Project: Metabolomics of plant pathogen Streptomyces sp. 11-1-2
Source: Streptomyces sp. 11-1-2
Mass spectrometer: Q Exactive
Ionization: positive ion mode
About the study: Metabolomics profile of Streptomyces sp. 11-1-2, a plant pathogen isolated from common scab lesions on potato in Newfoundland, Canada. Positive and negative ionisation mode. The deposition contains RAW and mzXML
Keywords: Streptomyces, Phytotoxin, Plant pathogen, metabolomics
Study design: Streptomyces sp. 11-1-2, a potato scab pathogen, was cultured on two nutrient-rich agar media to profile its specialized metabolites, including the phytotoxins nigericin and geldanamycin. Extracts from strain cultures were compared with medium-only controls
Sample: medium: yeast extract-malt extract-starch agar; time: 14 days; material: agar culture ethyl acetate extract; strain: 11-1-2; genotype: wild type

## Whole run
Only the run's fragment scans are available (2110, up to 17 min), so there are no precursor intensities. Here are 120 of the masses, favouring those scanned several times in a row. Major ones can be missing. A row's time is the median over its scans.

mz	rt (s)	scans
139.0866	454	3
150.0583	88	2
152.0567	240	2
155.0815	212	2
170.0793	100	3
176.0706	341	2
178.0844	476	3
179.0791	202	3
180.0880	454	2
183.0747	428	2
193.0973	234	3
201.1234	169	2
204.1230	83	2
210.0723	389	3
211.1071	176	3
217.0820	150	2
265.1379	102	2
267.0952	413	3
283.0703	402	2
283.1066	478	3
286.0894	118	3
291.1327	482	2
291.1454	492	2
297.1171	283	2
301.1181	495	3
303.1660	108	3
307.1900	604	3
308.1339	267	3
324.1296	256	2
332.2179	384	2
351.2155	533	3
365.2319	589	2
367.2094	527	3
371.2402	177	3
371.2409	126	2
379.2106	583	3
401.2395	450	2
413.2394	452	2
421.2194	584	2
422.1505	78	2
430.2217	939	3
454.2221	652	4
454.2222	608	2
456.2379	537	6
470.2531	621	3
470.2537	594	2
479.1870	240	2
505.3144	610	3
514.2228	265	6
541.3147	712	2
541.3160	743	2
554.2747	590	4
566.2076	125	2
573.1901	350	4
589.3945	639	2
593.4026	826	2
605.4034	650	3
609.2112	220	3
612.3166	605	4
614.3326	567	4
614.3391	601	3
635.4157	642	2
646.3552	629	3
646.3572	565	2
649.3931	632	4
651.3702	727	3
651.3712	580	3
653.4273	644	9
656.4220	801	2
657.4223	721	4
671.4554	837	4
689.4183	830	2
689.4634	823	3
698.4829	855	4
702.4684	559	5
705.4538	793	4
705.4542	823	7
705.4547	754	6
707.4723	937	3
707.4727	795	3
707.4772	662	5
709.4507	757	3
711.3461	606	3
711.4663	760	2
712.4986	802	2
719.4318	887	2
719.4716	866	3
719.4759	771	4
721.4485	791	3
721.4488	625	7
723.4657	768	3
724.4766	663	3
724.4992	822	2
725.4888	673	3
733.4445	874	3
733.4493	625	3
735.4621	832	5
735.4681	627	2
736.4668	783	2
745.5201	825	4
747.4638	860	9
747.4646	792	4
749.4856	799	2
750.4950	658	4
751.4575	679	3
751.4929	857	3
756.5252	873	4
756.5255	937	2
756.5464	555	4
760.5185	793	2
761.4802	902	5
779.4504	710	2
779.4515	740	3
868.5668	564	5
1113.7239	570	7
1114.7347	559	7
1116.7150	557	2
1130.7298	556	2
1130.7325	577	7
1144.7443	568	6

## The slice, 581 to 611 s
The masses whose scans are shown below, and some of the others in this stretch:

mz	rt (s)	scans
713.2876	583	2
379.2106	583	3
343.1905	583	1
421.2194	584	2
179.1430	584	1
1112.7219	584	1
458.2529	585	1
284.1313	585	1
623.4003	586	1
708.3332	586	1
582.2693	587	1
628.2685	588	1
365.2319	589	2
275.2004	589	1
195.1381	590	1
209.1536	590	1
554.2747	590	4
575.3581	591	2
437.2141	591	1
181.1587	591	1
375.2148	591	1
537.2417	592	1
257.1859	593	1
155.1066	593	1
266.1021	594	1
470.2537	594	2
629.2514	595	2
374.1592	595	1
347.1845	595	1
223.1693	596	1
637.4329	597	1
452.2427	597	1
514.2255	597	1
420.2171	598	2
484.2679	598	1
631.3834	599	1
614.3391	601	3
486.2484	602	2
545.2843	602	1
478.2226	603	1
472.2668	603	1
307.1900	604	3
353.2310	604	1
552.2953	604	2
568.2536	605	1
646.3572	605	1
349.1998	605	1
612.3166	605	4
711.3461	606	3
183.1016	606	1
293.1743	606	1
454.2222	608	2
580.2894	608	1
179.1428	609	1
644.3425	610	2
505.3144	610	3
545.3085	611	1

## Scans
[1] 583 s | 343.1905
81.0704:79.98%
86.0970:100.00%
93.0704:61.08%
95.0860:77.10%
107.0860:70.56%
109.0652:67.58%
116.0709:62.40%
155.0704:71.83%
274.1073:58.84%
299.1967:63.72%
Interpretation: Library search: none. Formula: undetermined. Small ions: 155.0704 C8H11O3+, 116.0709 C5H10NO2+, 109.0652 C7H9O+, 107.0860 C8H11+, 95.0860 C7H11+, 93.0704 C7H9+, 86.0970 C5H12N+, 81.0704 C6H9+. Commonly read as 86.0970 (leucine or isoleucine immonium), though other structures fit.

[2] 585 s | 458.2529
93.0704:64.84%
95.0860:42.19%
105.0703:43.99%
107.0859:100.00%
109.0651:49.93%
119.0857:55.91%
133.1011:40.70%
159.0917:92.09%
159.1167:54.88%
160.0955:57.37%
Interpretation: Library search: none. Formula: undetermined. Small ions: 159.1167 C12H15+, 159.0917 C10H11N2+, 133.1011 C10H13+, 119.0857 C9H11+, 109.0651 C7H9O+, 107.0859 C8H11+, 105.0703 C8H9+, 95.0860 C7H11+, 93.0704 C7H9+. Commonly read as 159.0917 (tryptophan immonium), though other structures fit.

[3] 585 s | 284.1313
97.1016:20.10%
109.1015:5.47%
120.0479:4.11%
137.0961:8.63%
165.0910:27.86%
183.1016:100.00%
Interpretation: Level 4: C14H22NO3S+.
Assigned peaks:
183.1016 = C10H15O3+
165.0910 = C10H13O2+
137.0961 = C9H13O+
120.0479 = C4H10NOS+
109.1015 = C8H13+
97.1016 = C7H13+

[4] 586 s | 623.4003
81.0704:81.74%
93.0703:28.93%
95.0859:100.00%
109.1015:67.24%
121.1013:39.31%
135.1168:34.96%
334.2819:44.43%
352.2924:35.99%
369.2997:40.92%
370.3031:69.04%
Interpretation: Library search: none. Formula: undetermined. Small ions: 135.1168 C10H15+, 121.1013 C9H13+, 109.1015 C8H13+, 95.0859 C7H11+, 93.0703 C7H9+, 81.0704 C6H9+.

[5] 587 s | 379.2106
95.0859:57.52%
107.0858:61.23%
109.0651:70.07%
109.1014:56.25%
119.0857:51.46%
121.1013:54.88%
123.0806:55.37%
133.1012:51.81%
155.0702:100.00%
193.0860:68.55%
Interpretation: Tentative composition C21H31O6+. Estimated probability 0.79.
Assigned peaks:
193.0860 = C11H13O3+
155.0702 = C8H11O3+
133.1012 = C10H13+
123.0806 = C8H11O+
121.1013 = C9H13+
119.0857 = C9H11+
109.1014 = C8H13+
109.0651 = C7H9O+
107.0858 = C8H11+
95.0859 = C7H11+

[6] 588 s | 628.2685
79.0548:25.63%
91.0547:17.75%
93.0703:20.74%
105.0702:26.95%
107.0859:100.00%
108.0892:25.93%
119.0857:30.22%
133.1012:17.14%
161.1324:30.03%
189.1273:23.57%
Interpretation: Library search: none. Tentative formulas, best first: C32H42N3O8S+ 0.14. Small ions: 161.1324 C12H17+, 133.1012 C10H13+, 119.0857 C9H11+, 107.0859 C8H11+, 105.0702 C8H9+, 93.0703 C7H9+, 91.0547 C7H7+, 79.0548 C6H7+. Commonly read as 91.0547 (benzyl or tropylium), though other structures fit.

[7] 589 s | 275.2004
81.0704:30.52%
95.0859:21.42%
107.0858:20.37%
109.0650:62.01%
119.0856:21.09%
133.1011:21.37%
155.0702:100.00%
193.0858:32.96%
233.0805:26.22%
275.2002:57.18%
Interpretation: Ion formula C18H27O2+; adduct and structure open. Estimated probability 1.00.
Assigned peaks:
275.2002 = C18H27O2+ precursor
133.1011 = C10H13+
119.0856 = C9H11+
109.0650 = C7H9O+
107.0858 = C8H11+
95.0859 = C7H11+
81.0704 = C6H9+

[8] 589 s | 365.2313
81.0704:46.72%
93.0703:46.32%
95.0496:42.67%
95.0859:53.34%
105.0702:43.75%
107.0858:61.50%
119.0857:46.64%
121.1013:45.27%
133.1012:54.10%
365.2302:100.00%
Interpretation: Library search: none. Tentative formulas, best first: C21H33O5+ 0.45. Small ions: 133.1012 C10H13+, 121.1013 C9H13+, 119.0857 C9H11+, 107.0858 C8H11+, 105.0702 C8H9+, 95.0859 C7H11+, 95.0496 C6H7O+, 93.0703 C7H9+, 81.0704 C6H9+.

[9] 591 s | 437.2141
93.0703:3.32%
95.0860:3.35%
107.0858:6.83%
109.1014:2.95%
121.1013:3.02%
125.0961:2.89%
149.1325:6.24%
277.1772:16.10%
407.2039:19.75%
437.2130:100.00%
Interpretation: Likely formula C21H34O8 ([M+Na]+, ion C21H34NaO8+). Estimated probability 0.95.
Assigned peaks:
437.2130 = C21H34NaO8+ precursor
407.2039 = C20H32NaO7+ loss of CH2O
277.1772 = C15H26NaO3+
149.1325 = C11H17+
125.0961 = C8H13O+
121.1013 = C9H13+
109.1014 = C8H13+
107.0858 = C8H11+
95.0860 = C7H11+
93.0703 = C7H9+

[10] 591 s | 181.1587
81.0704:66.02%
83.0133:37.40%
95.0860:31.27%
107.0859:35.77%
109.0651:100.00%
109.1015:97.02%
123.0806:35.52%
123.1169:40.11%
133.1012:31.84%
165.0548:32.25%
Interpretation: Ion formula C12H21O+; adduct and structure open. Estimated probability 0.93.
Assigned peaks:
133.1012 = C10H13+
123.1169 = C9H15+ loss of C3H6O
123.0806 = C8H11O+ loss of C4H10
109.1015 = C8H13+ loss of C4H8O
109.0651 = C7H9O+ loss of C5H12
107.0859 = C8H11+ loss of C4H10O
95.0860 = C7H11+ loss of C5H10O
81.0704 = C6H9+

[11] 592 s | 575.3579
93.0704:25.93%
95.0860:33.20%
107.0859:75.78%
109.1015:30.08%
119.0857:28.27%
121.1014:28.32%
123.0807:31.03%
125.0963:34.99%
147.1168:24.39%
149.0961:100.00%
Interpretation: Formula C33H50O8 ([M+H]+), rings plus double bonds: 9. No structure assigned.
Assigned peaks:
149.0961 = C10H13O+
147.1168 = C11H15+
125.0963 = C8H13O+
123.0807 = C8H11O+
121.1014 = C9H13+
119.0857 = C9H11+
109.1015 = C8H13+
107.0859 = C8H11+
95.0860 = C7H11+
93.0704 = C7H9+

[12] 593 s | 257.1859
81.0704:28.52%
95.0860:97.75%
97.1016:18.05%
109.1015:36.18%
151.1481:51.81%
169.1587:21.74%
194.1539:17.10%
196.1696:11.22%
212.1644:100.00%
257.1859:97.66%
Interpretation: Likely formula C13H24N2O3 ([M+H]+, ion C13H25N2O3+). Estimated probability 0.96.
Assigned peaks:
257.1859 = C13H25N2O3+ precursor
212.1644 = C12H22NO2+ loss of CH3NO
196.1696 = C12H22NO+ loss of CH3NO2
194.1539 = C12H20NO+ loss of CH5NO2
169.1587 = C11H21O+ loss of C2H4N2O2
151.1481 = C11H19+
109.1015 = C8H13+
97.1016 = C7H13+
95.0860 = C7H11+
81.0704 = C6H9+

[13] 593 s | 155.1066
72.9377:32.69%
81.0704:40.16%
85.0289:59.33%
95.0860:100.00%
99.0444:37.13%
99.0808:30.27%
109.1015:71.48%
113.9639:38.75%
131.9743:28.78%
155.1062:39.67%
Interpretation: Ion formula C9H15O2+; adduct and structure open. Estimated probability 1.00.
Assigned peaks:
155.1062 = C9H15O2+ precursor
109.1015 = C8H13+ loss of CH2O2
99.0808 = C6H11O+ loss of C3H4O
99.0444 = C5H7O2+ loss of C4H8
95.0860 = C7H11+ loss of C2H4O2
85.0289 = C4H5O2+ loss of C5H10
81.0704 = C6H9+ loss of C3H6O2

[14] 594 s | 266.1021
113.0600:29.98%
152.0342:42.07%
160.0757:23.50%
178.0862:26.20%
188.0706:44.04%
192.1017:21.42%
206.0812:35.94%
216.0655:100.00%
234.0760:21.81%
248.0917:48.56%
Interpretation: Ion formula C13H16NO5+; adduct and structure open. Estimated probability 0.99.
Assigned peaks:
248.0917 = C13H14NO4+ loss of H2O
234.0760 = C12H12NO4+ loss of CH4O
216.0655 = C12H10NO3+
206.0812 = C11H12NO3+ loss of C2H4O2
192.1017 = C11H14NO2+ loss of C2H2O3
188.0706 = C11H10NO2+ loss of C2H6O3
178.0862 = C10H12NO2+ loss of C3H4O3
160.0757 = C10H10NO+
152.0342 = C7H6NO3+
113.0600 = C6H9O2+

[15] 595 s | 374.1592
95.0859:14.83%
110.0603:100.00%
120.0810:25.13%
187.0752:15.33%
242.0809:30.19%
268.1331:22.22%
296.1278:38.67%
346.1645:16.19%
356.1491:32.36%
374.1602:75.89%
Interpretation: Tentative composition C20H24NO6+. Estimated probability 0.84.
Assigned peaks:
374.1602 = C20H24NO6+ precursor
356.1491 = C20H22NO5+ loss of H2O
346.1645 = C19H24NO5+ loss of CO
296.1278 = C18H18NO3+ loss of C2H6O3
268.1331 = C17H18NO2+
242.0809 = C14H12NO3+
187.0752 = C12H11O2+
120.0810 = C8H10N+
110.0603 = C6H8NO+
95.0859 = C7H11+

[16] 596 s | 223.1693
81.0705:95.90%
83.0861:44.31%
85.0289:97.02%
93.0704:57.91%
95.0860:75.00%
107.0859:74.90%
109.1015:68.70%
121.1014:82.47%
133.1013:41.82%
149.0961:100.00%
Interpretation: Likely formula C14H22O2 ([M+H]+, ion C14H23O2+). Estimated probability 0.84.
Assigned peaks:
149.0961 = C10H13O+ loss of C4H10O
133.1013 = C10H13+ loss of C4H10O2
121.1014 = C9H13+
109.1015 = C8H13+
107.0859 = C8H11+
95.0860 = C7H11+
93.0704 = C7H9+
85.0289 = C4H5O2+
83.0861 = C6H11+
81.0705 = C6H9+

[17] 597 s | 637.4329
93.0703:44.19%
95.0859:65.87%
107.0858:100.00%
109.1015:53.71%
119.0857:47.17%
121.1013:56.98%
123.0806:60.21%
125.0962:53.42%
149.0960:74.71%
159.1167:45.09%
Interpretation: Tentative composition C36H61O9+. Estimated probability 0.77.
Assigned peaks:
159.1167 = C12H15+
149.0960 = C10H13O+
125.0962 = C8H13O+
123.0806 = C8H11O+
121.1013 = C9H13+
119.0857 = C9H11+
109.1015 = C8H13+
107.0858 = C8H11+
95.0859 = C7H11+
93.0703 = C7H9+

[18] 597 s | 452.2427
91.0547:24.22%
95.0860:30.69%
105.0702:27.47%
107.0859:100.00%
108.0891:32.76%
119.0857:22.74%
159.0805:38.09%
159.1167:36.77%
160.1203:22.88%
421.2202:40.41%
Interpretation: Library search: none. Formula: undetermined. Small ions: 159.1167 C12H15+, 119.0857 C9H11+, 107.0859 C8H11+, 105.0702 C8H9+, 95.0860 C7H11+, 91.0547 C7H7+. Commonly read as 91.0547 (benzyl or tropylium), though other structures fit.

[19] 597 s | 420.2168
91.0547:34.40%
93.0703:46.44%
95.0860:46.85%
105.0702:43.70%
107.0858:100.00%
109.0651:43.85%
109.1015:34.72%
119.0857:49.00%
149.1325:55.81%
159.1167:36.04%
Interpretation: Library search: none. Tentative formulas, best first: C26H30NO4+ 0.87. Under C26H30NO4+: peaks explained: 159.1167 C12H15+, 149.1325 C11H17+, 119.0857 C9H11+, 109.1015 C8H13+, 109.0651 C7H9O+, 107.0858 C8H11+, 105.0702 C8H9+, 95.0860 C7H11+, 93.0703 C7H9+, 91.0547 C7H7+.

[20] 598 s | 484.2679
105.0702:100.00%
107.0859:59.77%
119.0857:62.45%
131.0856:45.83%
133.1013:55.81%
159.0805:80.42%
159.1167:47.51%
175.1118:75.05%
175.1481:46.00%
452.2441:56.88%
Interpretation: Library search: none. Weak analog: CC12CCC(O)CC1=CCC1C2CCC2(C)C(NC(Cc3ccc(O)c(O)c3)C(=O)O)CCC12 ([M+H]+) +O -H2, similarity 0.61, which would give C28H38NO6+. Tentative formulas, best first: C28H38NO6+ 0.15. Small ions: 159.1167 C12H15+, 159.0805 C11H11O+, 133.1013 C10H13+, 131.0856 C10H11+, 119.0857 C9H11+, 107.0859 C8H11+, 105.0702 C8H9+.

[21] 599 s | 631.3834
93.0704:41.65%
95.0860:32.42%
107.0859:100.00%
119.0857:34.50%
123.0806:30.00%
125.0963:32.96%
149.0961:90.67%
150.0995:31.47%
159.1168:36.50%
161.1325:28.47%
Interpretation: Ion formula C36H55O9+; adduct and structure open. Estimated probability 0.97.
Assigned peaks:
161.1325 = C12H17+
159.1168 = C12H15+
149.0961 = C10H13O+
125.0963 = C8H13O+
123.0806 = C8H11O+
119.0857 = C9H11+
107.0859 = C8H11+
95.0860 = C7H11+
93.0704 = C7H9+

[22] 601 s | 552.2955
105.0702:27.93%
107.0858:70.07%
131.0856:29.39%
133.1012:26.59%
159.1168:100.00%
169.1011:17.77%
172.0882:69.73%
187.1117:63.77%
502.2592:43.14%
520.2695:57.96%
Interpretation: Tentative composition C32H42NO7+. Estimated probability 0.77.
Assigned peaks:
520.2695 = C31H38NO6+ loss of CH4O
502.2592 = C31H36NO5+
187.1117 = C13H15O+
172.0882 = C12H12O+•
169.1011 = C13H13+
159.1168 = C12H15+
133.1012 = C10H13+
131.0856 = C10H11+
107.0858 = C8H11+
105.0702 = C8H9+

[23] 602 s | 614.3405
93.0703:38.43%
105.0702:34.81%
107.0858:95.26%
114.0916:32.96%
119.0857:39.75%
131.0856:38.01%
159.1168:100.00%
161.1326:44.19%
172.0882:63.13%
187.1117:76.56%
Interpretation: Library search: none. Formula: undetermined. Small ions: 161.1326 C12H17+, 159.1168 C12H15+, 131.0856 C10H11+, 119.0857 C9H11+, 114.0916 C6H12NO+, 107.0858 C8H11+, 105.0702 C8H9+, 93.0703 C7H9+.

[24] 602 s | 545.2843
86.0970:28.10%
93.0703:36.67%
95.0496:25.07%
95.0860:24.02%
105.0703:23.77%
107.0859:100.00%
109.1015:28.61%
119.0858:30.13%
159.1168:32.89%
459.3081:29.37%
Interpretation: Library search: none. Formula: undetermined. Small ions: 159.1168 C12H15+, 119.0858 C9H11+, 109.1015 C8H13+, 107.0859 C8H11+, 105.0703 C8H9+, 95.0860 C7H11+, 95.0496 C6H7O+, 93.0703 C7H9+, 86.0970 C5H12N+. Commonly read as 86.0970 (leucine or isoleucine immonium), though other structures fit.

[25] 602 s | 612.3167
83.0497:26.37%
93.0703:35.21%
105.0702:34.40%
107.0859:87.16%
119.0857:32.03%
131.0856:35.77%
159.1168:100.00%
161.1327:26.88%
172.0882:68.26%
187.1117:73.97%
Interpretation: Tentative composition C34H46NO9+. Estimated probability 0.54.
Assigned peaks:
187.1117 = C13H15O+
172.0882 = C12H12O+•
161.1327 = C12H17+
159.1168 = C12H15+
131.0856 = C10H11+
119.0857 = C9H11+
107.0859 = C8H11+
105.0702 = C8H9+
93.0703 = C7H9+
83.0497 = C5H7O+

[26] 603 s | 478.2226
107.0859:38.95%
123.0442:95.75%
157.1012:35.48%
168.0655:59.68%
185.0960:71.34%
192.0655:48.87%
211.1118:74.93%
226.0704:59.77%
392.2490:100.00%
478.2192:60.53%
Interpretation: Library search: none. Formula: undetermined. Small ions: 168.0655 C8H10NO3+, 157.1012 C12H13+, 123.0442 C7H7O2+, 107.0859 C8H11+.

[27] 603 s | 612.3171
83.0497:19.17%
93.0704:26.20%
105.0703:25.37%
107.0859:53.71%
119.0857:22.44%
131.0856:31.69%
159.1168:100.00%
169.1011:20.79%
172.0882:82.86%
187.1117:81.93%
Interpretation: Tentative composition C34H46NO9+. Estimated probability 0.54.
Assigned peaks:
187.1117 = C13H15O+
172.0882 = C12H12O+•
169.1011 = C13H13+
159.1168 = C12H15+
131.0856 = C10H11+
119.0857 = C9H11+
107.0859 = C8H11+
105.0703 = C8H9+
93.0704 = C7H9+
83.0497 = C5H7O+

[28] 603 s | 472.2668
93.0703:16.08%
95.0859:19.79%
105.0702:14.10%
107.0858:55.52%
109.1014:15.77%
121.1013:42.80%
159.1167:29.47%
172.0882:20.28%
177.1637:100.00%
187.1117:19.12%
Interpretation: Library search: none. Tentative formulas, best first: C20H43NO9P+ 0.20; C31H38NOS+ 0.20. Small ions: 159.1167 C12H15+, 121.1013 C9H13+, 109.1014 C8H13+, 107.0858 C8H11+, 105.0702 C8H9+, 95.0859 C7H11+, 93.0703 C7H9+.

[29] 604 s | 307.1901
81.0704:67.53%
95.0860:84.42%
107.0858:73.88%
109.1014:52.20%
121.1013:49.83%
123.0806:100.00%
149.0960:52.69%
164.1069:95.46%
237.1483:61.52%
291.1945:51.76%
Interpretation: Ion formula C18H27O4+; adduct and structure open. Estimated probability 0.98.
Assigned peaks:
237.1483 = C14H21O3+ loss of C4H6O
149.0960 = C10H13O+
123.0806 = C8H11O+
121.1013 = C9H13+
109.1014 = C8H13+
107.0858 = C8H11+
95.0860 = C7H11+
81.0704 = C6H9+

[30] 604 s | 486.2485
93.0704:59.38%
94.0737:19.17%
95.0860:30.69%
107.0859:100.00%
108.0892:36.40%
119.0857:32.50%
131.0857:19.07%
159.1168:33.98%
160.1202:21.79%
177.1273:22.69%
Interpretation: Tentative composition C27H36NO7+. Estimated probability 0.77.
Assigned peaks:
177.1273 = C12H17O+
159.1168 = C12H15+
131.0857 = C10H11+
119.0857 = C9H11+
107.0859 = C8H11+
95.0860 = C7H11+
93.0704 = C7H9+

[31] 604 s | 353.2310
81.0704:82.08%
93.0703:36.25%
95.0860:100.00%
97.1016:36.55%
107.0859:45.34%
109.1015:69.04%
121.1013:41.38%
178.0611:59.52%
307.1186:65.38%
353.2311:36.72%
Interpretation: Ion formula C20H33O5+; adduct and structure open. Estimated probability 0.97.
Assigned peaks:
353.2311 = C20H33O5+ precursor
121.1013 = C9H13+
109.1015 = C8H13+
107.0859 = C8H11+
97.1016 = C7H13+
95.0860 = C7H11+
93.0703 = C7H9+
81.0704 = C6H9+

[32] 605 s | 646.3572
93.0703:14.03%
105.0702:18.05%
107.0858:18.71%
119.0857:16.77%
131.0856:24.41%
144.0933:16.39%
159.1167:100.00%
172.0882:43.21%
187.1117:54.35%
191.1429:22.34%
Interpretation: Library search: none. Tentative formulas, best first: C35H52NO10+ 0.13. Small ions: 159.1167 C12H15+, 131.0856 C10H11+, 119.0857 C9H11+, 107.0858 C8H11+, 105.0702 C8H9+, 93.0703 C7H9+.

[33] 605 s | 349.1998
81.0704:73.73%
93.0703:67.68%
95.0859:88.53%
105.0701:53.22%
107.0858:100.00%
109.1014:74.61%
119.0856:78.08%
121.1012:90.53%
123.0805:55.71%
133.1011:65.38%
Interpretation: Ion formula C20H29O5+; adduct and structure open. Another ion of the same compound would help confirm this. Estimated probability 0.90.
Assigned peaks:
133.1011 = C10H13+
123.0805 = C8H11O+
121.1012 = C9H13+
119.0856 = C9H11+
109.1014 = C8H13+
107.0858 = C8H11+
105.0701 = C8H9+
95.0859 = C7H11+
93.0703 = C7H9+
81.0704 = C6H9+

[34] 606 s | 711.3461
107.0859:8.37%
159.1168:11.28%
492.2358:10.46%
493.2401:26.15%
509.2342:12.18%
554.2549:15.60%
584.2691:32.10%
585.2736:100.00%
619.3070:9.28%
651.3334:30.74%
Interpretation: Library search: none. Formula: undetermined. Small ions: 159.1168 C12H15+, 107.0859 C8H11+.

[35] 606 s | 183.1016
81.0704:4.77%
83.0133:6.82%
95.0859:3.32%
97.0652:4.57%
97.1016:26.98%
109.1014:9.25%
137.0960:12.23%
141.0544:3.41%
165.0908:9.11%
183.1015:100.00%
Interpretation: Ion formula C10H15O3+; adduct and structure open. Estimated probability 0.99.
Assigned peaks:
183.1015 = C10H15O3+ precursor
165.0908 = C10H13O2+ loss of H2O
141.0544 = C7H9O3+ loss of C3H6
137.0960 = C9H13O+ loss of CH2O2
109.1014 = C8H13+ loss of C2H2O3
97.1016 = C7H13+ loss of C3H2O3
97.0652 = C6H9O+ loss of C4H6O2
95.0859 = C7H11+ loss of C3H4O3
83.0133 = C4H3O2+
81.0704 = C6H9+

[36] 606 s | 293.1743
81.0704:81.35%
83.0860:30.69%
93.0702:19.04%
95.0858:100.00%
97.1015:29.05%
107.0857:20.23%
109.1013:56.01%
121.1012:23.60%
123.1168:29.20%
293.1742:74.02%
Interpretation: Ion formula C17H25O4+; adduct and structure open. Estimated probability 0.99.
Assigned peaks:
293.1742 = C17H25O4+ precursor
123.1168 = C9H15+
121.1012 = C9H13+
109.1013 = C8H13+
107.0857 = C8H11+
97.1015 = C7H13+
95.0858 = C7H11+
93.0702 = C7H9+
83.0860 = C6H11+
81.0704 = C6H9+

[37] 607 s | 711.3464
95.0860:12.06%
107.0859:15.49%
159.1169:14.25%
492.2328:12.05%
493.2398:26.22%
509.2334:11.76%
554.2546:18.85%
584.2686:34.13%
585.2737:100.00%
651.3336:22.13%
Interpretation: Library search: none. Formula: undetermined. Small ions: 159.1169 C12H15+, 107.0859 C8H11+, 95.0860 C7H11+.

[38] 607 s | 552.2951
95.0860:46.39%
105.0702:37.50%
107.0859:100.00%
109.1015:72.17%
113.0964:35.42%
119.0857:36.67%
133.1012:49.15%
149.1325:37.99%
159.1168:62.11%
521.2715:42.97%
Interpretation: Tentative composition C32H42NO7+. This scan alone may not settle the call. Estimated probability 0.75.
Assigned peaks:
159.1168 = C12H15+
149.1325 = C11H17+
133.1012 = C10H13+
119.0857 = C9H11+
113.0964 = C7H13O+
109.1015 = C8H13+
107.0859 = C8H11+
105.0702 = C8H9+
95.0860 = C7H11+

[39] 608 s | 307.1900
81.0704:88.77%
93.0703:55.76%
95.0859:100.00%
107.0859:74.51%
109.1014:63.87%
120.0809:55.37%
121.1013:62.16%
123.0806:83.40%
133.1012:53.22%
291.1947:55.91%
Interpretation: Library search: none. Formula: undetermined. Small ions: 133.1012 C10H13+, 123.0806 C8H11O+, 121.1013 C9H13+, 120.0809 C8H10N+, 109.1014 C8H13+, 107.0859 C8H11+, 95.0859 C7H11+, 93.0703 C7H9+, 81.0704 C6H9+. Commonly read as 120.0809 (phenylalanine immonium), though other structures fit.

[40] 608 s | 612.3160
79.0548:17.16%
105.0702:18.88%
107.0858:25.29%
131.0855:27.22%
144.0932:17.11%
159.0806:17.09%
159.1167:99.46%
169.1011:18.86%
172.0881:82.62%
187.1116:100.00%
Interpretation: Tentative composition C34H46NO9+. Estimated probability 0.54.
Assigned peaks:
187.1116 = C13H15O+
172.0881 = C12H12O+•
169.1011 = C13H13+
159.1167 = C12H15+
159.0806 = C11H11O+
144.0932 = C11H12+•
131.0855 = C10H11+
107.0858 = C8H11+
105.0702 = C8H9+
79.0548 = C6H7+

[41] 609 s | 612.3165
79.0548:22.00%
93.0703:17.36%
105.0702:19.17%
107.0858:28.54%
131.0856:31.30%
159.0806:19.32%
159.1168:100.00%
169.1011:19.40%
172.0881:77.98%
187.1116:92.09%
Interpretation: Tentative composition C34H46NO9+. Estimated probability 0.54.
Assigned peaks:
187.1116 = C13H15O+
172.0881 = C12H12O+•
169.1011 = C13H13+
159.1168 = C12H15+
159.0806 = C11H11O+
131.0856 = C10H11+
107.0858 = C8H11+
105.0702 = C8H9+
93.0703 = C7H9+
79.0548 = C6H7+

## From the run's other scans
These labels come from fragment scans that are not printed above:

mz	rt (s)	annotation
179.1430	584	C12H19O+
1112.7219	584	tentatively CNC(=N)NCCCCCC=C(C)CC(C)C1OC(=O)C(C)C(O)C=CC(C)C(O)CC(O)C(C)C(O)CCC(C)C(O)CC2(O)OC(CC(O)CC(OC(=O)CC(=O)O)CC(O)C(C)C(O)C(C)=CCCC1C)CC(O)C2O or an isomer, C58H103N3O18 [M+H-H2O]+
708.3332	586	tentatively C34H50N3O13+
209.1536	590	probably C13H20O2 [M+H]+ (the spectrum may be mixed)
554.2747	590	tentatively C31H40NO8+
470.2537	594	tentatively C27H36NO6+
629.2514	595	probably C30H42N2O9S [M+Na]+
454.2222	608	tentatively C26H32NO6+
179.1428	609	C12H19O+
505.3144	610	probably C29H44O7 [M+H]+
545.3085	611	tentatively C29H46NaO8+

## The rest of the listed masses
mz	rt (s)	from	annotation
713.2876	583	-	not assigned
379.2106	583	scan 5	tentatively C21H31O6+
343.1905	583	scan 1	not assigned
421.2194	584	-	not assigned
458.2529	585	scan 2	not assigned
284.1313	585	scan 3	C14H22NO3S+
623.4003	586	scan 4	not assigned
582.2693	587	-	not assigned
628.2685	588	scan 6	not assigned
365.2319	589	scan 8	not assigned
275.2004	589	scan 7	C18H27O2+
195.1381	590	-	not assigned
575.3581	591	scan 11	probably C33H50O8 [M+H]+
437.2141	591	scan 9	probably C21H34O8 [M+Na]+
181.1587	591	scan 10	C12H21O+
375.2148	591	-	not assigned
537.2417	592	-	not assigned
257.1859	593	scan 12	probably C13H24N2O3 [M+H]+
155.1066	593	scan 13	C9H15O2+
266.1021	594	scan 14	C13H16NO5+
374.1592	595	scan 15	tentatively C20H24NO6+
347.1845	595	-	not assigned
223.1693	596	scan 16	probably C14H22O2 [M+H]+
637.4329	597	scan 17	tentatively C36H61O9+
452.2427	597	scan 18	not assigned
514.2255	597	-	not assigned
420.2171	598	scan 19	not assigned
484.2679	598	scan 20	not assigned
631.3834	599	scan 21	C36H55O9+
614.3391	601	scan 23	not assigned
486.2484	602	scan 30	tentatively C27H36NO7+
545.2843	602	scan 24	not assigned
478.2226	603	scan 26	not assigned
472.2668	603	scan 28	not assigned
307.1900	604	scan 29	C18H27O4+
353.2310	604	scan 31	C20H33O5+
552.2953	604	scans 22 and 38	tentatively C32H42NO7+
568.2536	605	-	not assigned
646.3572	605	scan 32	not assigned
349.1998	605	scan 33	probably C20H29O5+
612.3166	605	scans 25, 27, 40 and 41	tentatively C34H46NO9+
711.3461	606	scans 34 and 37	not assigned
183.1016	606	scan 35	C10H15O3+
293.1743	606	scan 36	C17H25O4+
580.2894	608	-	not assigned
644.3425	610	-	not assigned